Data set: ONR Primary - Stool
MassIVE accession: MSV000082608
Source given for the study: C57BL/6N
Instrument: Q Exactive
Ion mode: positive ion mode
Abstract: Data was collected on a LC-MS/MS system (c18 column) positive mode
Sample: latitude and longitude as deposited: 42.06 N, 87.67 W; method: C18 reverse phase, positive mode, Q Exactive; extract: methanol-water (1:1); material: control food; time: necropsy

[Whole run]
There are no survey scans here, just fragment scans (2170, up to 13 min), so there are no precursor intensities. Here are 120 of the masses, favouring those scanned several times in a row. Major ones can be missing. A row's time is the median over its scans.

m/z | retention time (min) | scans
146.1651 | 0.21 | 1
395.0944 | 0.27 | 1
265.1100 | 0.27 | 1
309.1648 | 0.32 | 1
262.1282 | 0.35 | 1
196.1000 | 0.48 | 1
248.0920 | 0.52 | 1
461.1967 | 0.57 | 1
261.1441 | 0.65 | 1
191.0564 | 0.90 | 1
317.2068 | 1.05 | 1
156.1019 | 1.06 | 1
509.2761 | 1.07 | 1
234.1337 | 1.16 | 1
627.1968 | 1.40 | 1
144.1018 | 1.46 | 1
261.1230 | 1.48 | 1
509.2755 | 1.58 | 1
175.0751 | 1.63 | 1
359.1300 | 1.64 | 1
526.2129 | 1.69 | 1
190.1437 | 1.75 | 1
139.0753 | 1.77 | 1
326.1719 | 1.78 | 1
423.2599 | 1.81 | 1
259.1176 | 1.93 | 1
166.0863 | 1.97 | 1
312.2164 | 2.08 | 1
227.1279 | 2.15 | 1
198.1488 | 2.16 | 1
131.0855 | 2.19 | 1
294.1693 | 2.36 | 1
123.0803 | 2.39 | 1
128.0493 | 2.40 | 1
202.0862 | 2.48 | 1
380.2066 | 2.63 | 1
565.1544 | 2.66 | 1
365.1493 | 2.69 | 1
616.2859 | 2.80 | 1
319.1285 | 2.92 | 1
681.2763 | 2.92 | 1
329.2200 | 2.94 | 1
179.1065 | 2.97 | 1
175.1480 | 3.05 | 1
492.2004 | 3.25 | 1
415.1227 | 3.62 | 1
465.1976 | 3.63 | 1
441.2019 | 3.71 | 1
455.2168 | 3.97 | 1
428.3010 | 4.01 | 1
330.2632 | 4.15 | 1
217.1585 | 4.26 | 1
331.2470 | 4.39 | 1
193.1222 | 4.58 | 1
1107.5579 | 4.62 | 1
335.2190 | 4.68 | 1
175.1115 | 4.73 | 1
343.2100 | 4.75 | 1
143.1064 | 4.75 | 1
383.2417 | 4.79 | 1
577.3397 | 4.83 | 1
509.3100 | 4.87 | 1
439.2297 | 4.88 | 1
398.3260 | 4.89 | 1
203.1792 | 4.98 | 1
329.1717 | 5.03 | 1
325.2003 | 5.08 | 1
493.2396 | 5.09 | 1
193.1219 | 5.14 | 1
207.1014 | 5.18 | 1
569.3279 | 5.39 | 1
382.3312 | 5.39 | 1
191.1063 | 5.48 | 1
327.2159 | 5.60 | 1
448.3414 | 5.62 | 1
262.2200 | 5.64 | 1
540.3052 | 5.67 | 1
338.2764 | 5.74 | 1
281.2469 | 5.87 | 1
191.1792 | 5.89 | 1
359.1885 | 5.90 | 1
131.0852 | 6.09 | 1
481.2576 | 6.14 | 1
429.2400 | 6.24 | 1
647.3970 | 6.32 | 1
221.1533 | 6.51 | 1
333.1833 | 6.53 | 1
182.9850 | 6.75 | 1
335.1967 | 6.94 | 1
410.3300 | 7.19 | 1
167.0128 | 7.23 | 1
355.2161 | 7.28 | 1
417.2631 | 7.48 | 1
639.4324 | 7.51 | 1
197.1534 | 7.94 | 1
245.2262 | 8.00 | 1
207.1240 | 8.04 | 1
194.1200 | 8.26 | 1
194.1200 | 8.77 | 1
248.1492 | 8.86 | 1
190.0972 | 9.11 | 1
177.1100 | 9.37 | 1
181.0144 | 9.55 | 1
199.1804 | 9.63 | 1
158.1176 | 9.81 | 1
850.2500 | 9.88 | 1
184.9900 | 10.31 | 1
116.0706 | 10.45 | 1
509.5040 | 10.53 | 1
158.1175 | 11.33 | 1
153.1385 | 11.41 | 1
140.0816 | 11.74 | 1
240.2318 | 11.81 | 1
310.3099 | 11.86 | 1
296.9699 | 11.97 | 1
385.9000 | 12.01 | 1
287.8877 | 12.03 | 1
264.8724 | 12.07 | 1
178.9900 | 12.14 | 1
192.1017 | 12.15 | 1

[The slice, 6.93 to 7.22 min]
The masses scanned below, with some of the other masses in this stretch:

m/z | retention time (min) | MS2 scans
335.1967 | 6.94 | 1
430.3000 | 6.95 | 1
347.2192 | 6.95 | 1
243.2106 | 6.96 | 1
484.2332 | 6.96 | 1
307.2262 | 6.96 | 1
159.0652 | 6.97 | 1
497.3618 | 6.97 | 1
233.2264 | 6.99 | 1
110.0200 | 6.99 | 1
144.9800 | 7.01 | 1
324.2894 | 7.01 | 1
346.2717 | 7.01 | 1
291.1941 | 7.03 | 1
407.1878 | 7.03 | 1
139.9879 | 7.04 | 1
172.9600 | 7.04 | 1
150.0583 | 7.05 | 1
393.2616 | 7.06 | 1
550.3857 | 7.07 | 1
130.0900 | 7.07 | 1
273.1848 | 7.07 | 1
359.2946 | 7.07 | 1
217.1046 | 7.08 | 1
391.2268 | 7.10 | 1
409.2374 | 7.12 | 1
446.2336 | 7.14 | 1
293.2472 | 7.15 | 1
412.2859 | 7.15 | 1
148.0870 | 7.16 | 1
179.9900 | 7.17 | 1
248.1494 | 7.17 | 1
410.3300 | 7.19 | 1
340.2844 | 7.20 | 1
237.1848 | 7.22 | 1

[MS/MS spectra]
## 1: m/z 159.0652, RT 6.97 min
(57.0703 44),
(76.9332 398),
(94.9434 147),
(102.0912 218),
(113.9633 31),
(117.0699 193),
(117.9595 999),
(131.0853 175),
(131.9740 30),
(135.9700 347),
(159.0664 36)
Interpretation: Reads as inorganic or metal-containing ion. A better scan would help confirm this. Confidence 0.78.

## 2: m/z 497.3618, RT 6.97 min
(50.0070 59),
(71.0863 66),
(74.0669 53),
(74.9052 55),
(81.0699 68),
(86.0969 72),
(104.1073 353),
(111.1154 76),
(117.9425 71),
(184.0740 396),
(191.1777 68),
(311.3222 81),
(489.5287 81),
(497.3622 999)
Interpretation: Low-mass fragments fit 104.1073 C5H14NO+, 86.0969 C5H12N+, 81.0699 C6H9+. Possible markers: 104.1073 (choline). No formula scored well. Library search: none.

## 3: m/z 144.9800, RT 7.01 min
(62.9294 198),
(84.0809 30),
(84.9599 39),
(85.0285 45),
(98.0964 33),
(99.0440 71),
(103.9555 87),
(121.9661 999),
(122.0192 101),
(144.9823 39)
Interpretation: Reads as inorganic or metal-containing ion. Confidence 0.80.

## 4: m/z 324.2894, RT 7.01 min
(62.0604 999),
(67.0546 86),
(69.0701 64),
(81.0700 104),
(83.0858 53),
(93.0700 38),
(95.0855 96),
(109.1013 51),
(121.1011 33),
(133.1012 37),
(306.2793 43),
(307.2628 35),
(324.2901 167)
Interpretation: [M+H]+ of NAE 18:2, C20H37NO2. Confidence 0.99.
Peak formulas, by exact mass: m/z 62.0604 C2H8NO+ | m/z 67.0546 C5H7+ | m/z 69.0701 C5H9+ | m/z 81.0700 C6H9+ | m/z 83.0858 C6H11+ | m/z 95.0855 C7H11+ | m/z 109.1013 C8H13+ | m/z 306.2793 C20H36NO+ | m/z 324.2901 C20H38NO2+ precursor

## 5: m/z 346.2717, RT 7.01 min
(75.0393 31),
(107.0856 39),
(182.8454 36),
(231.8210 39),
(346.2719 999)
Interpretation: Appears at about the same time as scan 4, and together they fit one molecule, C20H37NO2, as [M+H]+ there and [M+Na]+ here. That would make the ion C20H37NNaO2+.

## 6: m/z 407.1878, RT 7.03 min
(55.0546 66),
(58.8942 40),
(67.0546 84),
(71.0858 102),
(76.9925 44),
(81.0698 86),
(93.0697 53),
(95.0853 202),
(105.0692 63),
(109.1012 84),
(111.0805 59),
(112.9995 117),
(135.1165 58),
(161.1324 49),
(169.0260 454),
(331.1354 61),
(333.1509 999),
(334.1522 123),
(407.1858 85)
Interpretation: Low-mass fragments fit 135.1165 C10H15+, 111.0805 C7H11O+, 109.1012 C8H13+, 95.0853 C7H11+, 93.0697 C7H9+, 81.0698 C6H9+, 71.0858 C5H11+, 67.0546 C5H7+, 55.0546 C4H7+. Ranked ion formulas (unconfirmed): C16H32NaO10+ 0.37. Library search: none.

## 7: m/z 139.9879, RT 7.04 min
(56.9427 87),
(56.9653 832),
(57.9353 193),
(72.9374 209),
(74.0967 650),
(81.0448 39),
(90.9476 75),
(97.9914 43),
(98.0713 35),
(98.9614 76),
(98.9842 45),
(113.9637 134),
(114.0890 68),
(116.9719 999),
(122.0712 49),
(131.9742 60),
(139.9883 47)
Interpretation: Reads as inorganic or metal-containing ion. Confidence 0.80.

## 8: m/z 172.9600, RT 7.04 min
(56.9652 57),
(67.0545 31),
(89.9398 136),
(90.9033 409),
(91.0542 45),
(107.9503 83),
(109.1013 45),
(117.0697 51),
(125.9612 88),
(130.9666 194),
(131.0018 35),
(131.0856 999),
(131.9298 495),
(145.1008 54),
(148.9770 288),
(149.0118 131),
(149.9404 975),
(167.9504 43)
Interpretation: Reads as inorganic or metal-containing ion. Confidence 0.80.

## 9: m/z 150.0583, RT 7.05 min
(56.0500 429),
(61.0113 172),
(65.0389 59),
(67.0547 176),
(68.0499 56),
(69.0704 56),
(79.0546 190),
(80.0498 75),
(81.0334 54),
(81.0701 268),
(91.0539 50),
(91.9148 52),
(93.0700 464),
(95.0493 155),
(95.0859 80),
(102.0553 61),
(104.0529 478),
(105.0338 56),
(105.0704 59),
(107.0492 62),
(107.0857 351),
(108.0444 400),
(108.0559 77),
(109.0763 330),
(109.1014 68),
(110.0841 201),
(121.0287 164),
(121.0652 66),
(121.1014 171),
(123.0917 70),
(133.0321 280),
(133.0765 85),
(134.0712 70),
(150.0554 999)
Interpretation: Ion formula probably C5H12NO2S+. A better scan would help confirm this.

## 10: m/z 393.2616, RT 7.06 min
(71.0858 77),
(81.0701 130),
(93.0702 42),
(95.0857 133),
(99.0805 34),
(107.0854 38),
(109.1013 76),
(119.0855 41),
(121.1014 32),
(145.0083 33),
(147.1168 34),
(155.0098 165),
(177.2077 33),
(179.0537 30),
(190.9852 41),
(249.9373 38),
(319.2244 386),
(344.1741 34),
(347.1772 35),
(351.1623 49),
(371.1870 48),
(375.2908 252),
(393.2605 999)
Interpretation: Low-mass fragments fit 147.1168 C11H15+, 121.1014 C9H13+, 119.0855 C9H11+, 109.1013 C8H13+, 107.0854 C8H11+, 99.0805 C6H11O+, 95.0857 C7H11+, 93.0702 C7H9+, 81.0701 C6H9+, 71.0858 C5H11+. No formula scored well. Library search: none.

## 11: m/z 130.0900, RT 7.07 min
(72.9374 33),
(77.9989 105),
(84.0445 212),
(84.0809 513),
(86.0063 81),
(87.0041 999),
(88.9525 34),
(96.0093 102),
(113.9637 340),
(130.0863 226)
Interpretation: No formula scored well. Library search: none.

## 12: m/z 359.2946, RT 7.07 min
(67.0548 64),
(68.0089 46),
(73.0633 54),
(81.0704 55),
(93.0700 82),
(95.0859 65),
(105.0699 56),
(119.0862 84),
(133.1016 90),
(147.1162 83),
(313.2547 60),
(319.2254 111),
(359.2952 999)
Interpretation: Ion formula probably C24H39O2+. This ion alone may not settle the call. Confidence 0.73.
Peak formulas, by exact mass: m/z 67.0548 C5H7+ | m/z 81.0704 C6H9+ | m/z 93.0700 C7H9+ | m/z 95.0859 C7H11+ | m/z 105.0699 C8H9+ | m/z 119.0862 C9H11+ | m/z 133.1016 C10H13+ | m/z 147.1162 C11H15+ | m/z 359.2952 C24H39O2+ precursor

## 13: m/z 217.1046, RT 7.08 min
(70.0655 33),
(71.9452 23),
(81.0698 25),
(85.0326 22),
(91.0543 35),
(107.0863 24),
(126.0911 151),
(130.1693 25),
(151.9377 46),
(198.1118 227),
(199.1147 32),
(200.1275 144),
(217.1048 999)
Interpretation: Reads as inorganic or metal-containing ion. A better scan would help confirm this. Confidence 0.78.

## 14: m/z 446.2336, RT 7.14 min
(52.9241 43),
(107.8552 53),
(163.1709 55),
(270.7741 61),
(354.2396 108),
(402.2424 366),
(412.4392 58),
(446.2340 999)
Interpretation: Ion formula probably C23H37NNaO4S+. A better scan would help confirm this. Confidence 0.69.
Peak formulas, by exact mass: m/z 354.2396 C21H33NNaO2+ | m/z 402.2424 C22H37NNaO2S+ | m/z 446.2340 C23H37NNaO4S+ precursor

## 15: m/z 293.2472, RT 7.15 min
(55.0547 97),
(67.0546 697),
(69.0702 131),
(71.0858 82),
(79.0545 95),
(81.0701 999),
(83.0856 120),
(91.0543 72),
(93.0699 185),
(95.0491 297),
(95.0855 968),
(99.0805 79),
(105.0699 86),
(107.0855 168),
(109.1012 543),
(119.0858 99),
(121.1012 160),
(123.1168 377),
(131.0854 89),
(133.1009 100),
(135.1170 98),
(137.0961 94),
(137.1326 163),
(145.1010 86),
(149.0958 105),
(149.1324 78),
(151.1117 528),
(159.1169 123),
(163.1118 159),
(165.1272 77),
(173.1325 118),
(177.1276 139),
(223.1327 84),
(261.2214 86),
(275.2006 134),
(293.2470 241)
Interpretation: A weak lead: FA 18:3 methyl ester, C19H32O2, [M+H]+. Confidence 0.83.
Peak formulas, by exact mass: m/z 55.0547 C4H7+ | m/z 67.0546 C5H7+ | m/z 69.0702 C5H9+ | m/z 71.0858 C5H11+ | m/z 79.0545 C6H7+ | m/z 81.0701 C6H9+ | m/z 83.0856 C6H11+ | m/z 91.0543 C7H7+ | m/z 93.0699 C7H9+ | m/z 95.0491 C6H7O+ | m/z 95.0855 C7H11+ | m/z 99.0805 C6H11O+ | m/z 105.0699 C8H9+ | m/z 107.0855 C8H11+ | m/z 109.1012 C8H13+ | m/z 119.0858 C9H11+ | m/z 121.1012 C9H13+ | m/z 123.1168 C9H15+ | m/z 131.0854 C10H11+ | m/z 133.1009 C10H13+ | m/z 135.1170 C10H15+ | m/z 137.0961 C9H13O+ | m/z 137.1326 C10H17+ | m/z 145.1010 C11H13+ | m/z 149.0958 C10H13O+ | m/z 149.1324 C11H17+ | m/z 151.1117 C10H15O+ | m/z 159.1169 C12H15+ | m/z 163.1118 C11H15O+ | m/z 165.1272 C11H17O+ | m/z 177.1276 C12H17O+ | m/z 261.2214 C18H29O+ | m/z 293.2470 C19H33O2+ precursor

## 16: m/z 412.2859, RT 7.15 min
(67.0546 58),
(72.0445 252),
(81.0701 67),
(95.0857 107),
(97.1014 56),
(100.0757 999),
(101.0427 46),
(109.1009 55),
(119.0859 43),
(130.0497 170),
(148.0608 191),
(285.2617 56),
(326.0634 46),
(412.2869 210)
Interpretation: Low-mass fragments fit 130.0497 C5H8NO3+, 109.1009 C8H13+, 100.0757 C5H10NO+, 97.1014 C7H13+, 95.0857 C7H11+, 81.0701 C6H9+, 72.0445 C3H6NO+, 67.0546 C5H7+. No formula scored well. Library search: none.

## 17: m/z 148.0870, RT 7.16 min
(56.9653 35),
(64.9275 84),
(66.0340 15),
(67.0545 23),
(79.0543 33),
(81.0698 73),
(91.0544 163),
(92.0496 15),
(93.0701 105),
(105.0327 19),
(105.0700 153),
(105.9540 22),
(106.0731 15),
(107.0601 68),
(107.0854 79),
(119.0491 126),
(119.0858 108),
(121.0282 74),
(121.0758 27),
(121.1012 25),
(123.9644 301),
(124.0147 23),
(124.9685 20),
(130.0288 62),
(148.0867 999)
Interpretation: Likely formula C8H9N3 ([M+H]+, ion C8H10N3+).

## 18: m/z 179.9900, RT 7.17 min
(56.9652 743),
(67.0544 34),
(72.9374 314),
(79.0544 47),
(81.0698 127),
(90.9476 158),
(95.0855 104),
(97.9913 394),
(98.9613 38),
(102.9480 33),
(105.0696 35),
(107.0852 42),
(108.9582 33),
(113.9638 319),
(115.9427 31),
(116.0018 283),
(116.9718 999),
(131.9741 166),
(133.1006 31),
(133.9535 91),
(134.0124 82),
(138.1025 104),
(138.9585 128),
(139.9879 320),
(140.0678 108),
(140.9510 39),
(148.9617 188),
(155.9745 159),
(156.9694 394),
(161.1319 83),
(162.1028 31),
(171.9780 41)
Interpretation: Reads as inorganic or metal-containing ion. Confidence 0.80.

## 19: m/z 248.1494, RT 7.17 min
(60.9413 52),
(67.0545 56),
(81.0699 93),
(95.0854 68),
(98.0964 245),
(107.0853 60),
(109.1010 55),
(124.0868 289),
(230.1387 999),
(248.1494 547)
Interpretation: Ion formula probably C11H22NO5+. The call may need more than this one scan. Confidence 0.51.
Peak formulas, by exact mass: m/z 67.0545 C5H7+ | m/z 81.0699 C6H9+ | m/z 95.0854 C7H11+ | m/z 98.0964 C6H12N+ | m/z 107.0853 C8H11+ | m/z 109.1010 C8H13+ | m/z 230.1387 C11H20NO4+ | m/z 248.1494 C11H22NO5+ precursor
Candidates for C11H21NO5 [M+H]+, with the chance of each: OCC1OC(O)(CN2CCCCC2)C(O)C1O (13%) | 2-(piperidin-1-ylmethyl)oxane-2,3,4,5-tetrol, OC1COC(O)(CN2CCCCC2)C(O)C1O (6%) | OCC1(O)OC(CN2CCCCC2)C(O)C1O (3%) | none of these (78%)

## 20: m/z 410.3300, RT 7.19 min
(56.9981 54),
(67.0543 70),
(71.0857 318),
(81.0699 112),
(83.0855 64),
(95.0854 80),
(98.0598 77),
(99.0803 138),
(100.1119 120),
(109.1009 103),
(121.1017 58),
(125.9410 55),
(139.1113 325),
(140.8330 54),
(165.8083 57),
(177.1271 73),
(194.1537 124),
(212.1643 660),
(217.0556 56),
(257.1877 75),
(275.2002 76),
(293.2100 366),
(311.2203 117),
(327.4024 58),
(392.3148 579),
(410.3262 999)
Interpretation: Low-mass fragments fit 139.1113 C9H15O+, 121.1017 C9H13+, 109.1009 C8H13+, 100.1119 C6H14N+, 99.0803 C6H11O+, 98.0598 C5H8NO+, 95.0854 C7H11+, 83.0855 C6H11+, 81.0699 C6H9+, 71.0857 C5H11+, 67.0543 C5H7+. No formula scored well. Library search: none.

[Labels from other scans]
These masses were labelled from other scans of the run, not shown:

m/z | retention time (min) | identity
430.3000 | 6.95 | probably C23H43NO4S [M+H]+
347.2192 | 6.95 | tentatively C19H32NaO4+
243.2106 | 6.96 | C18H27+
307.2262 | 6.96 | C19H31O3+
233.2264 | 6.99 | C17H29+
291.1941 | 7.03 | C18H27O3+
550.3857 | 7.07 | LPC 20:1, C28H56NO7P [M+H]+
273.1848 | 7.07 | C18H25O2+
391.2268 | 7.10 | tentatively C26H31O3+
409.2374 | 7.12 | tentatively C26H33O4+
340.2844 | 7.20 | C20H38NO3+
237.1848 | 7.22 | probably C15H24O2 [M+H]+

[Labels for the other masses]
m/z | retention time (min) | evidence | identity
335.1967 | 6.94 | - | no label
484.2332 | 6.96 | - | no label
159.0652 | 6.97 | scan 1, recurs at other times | probably an inorganic or metal-containing ion (perhaps background, or a peak's tail)
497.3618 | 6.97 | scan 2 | no label
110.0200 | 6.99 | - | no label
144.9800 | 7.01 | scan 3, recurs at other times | probably an inorganic or metal-containing ion (perhaps background, or a peak's tail)
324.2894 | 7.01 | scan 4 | NAE 18:2, C20H37NO2 [M+H]+
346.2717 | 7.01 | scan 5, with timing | probably [M+Na]+ of the molecule that gives 324.2894 (NAE 18:2)
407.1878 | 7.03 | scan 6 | no label
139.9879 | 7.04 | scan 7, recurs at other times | probably an inorganic or metal-containing ion (perhaps background, or a peak's tail)
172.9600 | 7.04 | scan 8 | probably an inorganic or metal-containing ion
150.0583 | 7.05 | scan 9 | tentatively C5H12NO2S+
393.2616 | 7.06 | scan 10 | no label
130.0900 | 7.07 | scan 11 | no label
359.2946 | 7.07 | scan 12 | tentatively C24H39O2+
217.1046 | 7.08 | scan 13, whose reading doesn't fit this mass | no label
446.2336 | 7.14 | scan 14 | tentatively C23H37NNaO4S+
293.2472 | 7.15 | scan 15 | tentatively FA 18:3 methyl ester, C19H32O2 [M+H]+
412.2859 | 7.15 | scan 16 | no label
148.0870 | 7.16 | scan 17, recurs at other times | probably C8H9N3 [M+H]+ (perhaps background, or a peak's tail)
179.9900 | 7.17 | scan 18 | probably an inorganic or metal-containing ion
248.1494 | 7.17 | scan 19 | tentatively C11H22NO5+
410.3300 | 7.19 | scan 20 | no label

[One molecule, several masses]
- At 7.01 min, 2 masses probably come from one molecule, NAE 18:2 (C20H37NO2): 324.2894 [M+H]+ and 346.2717 [M+Na]+.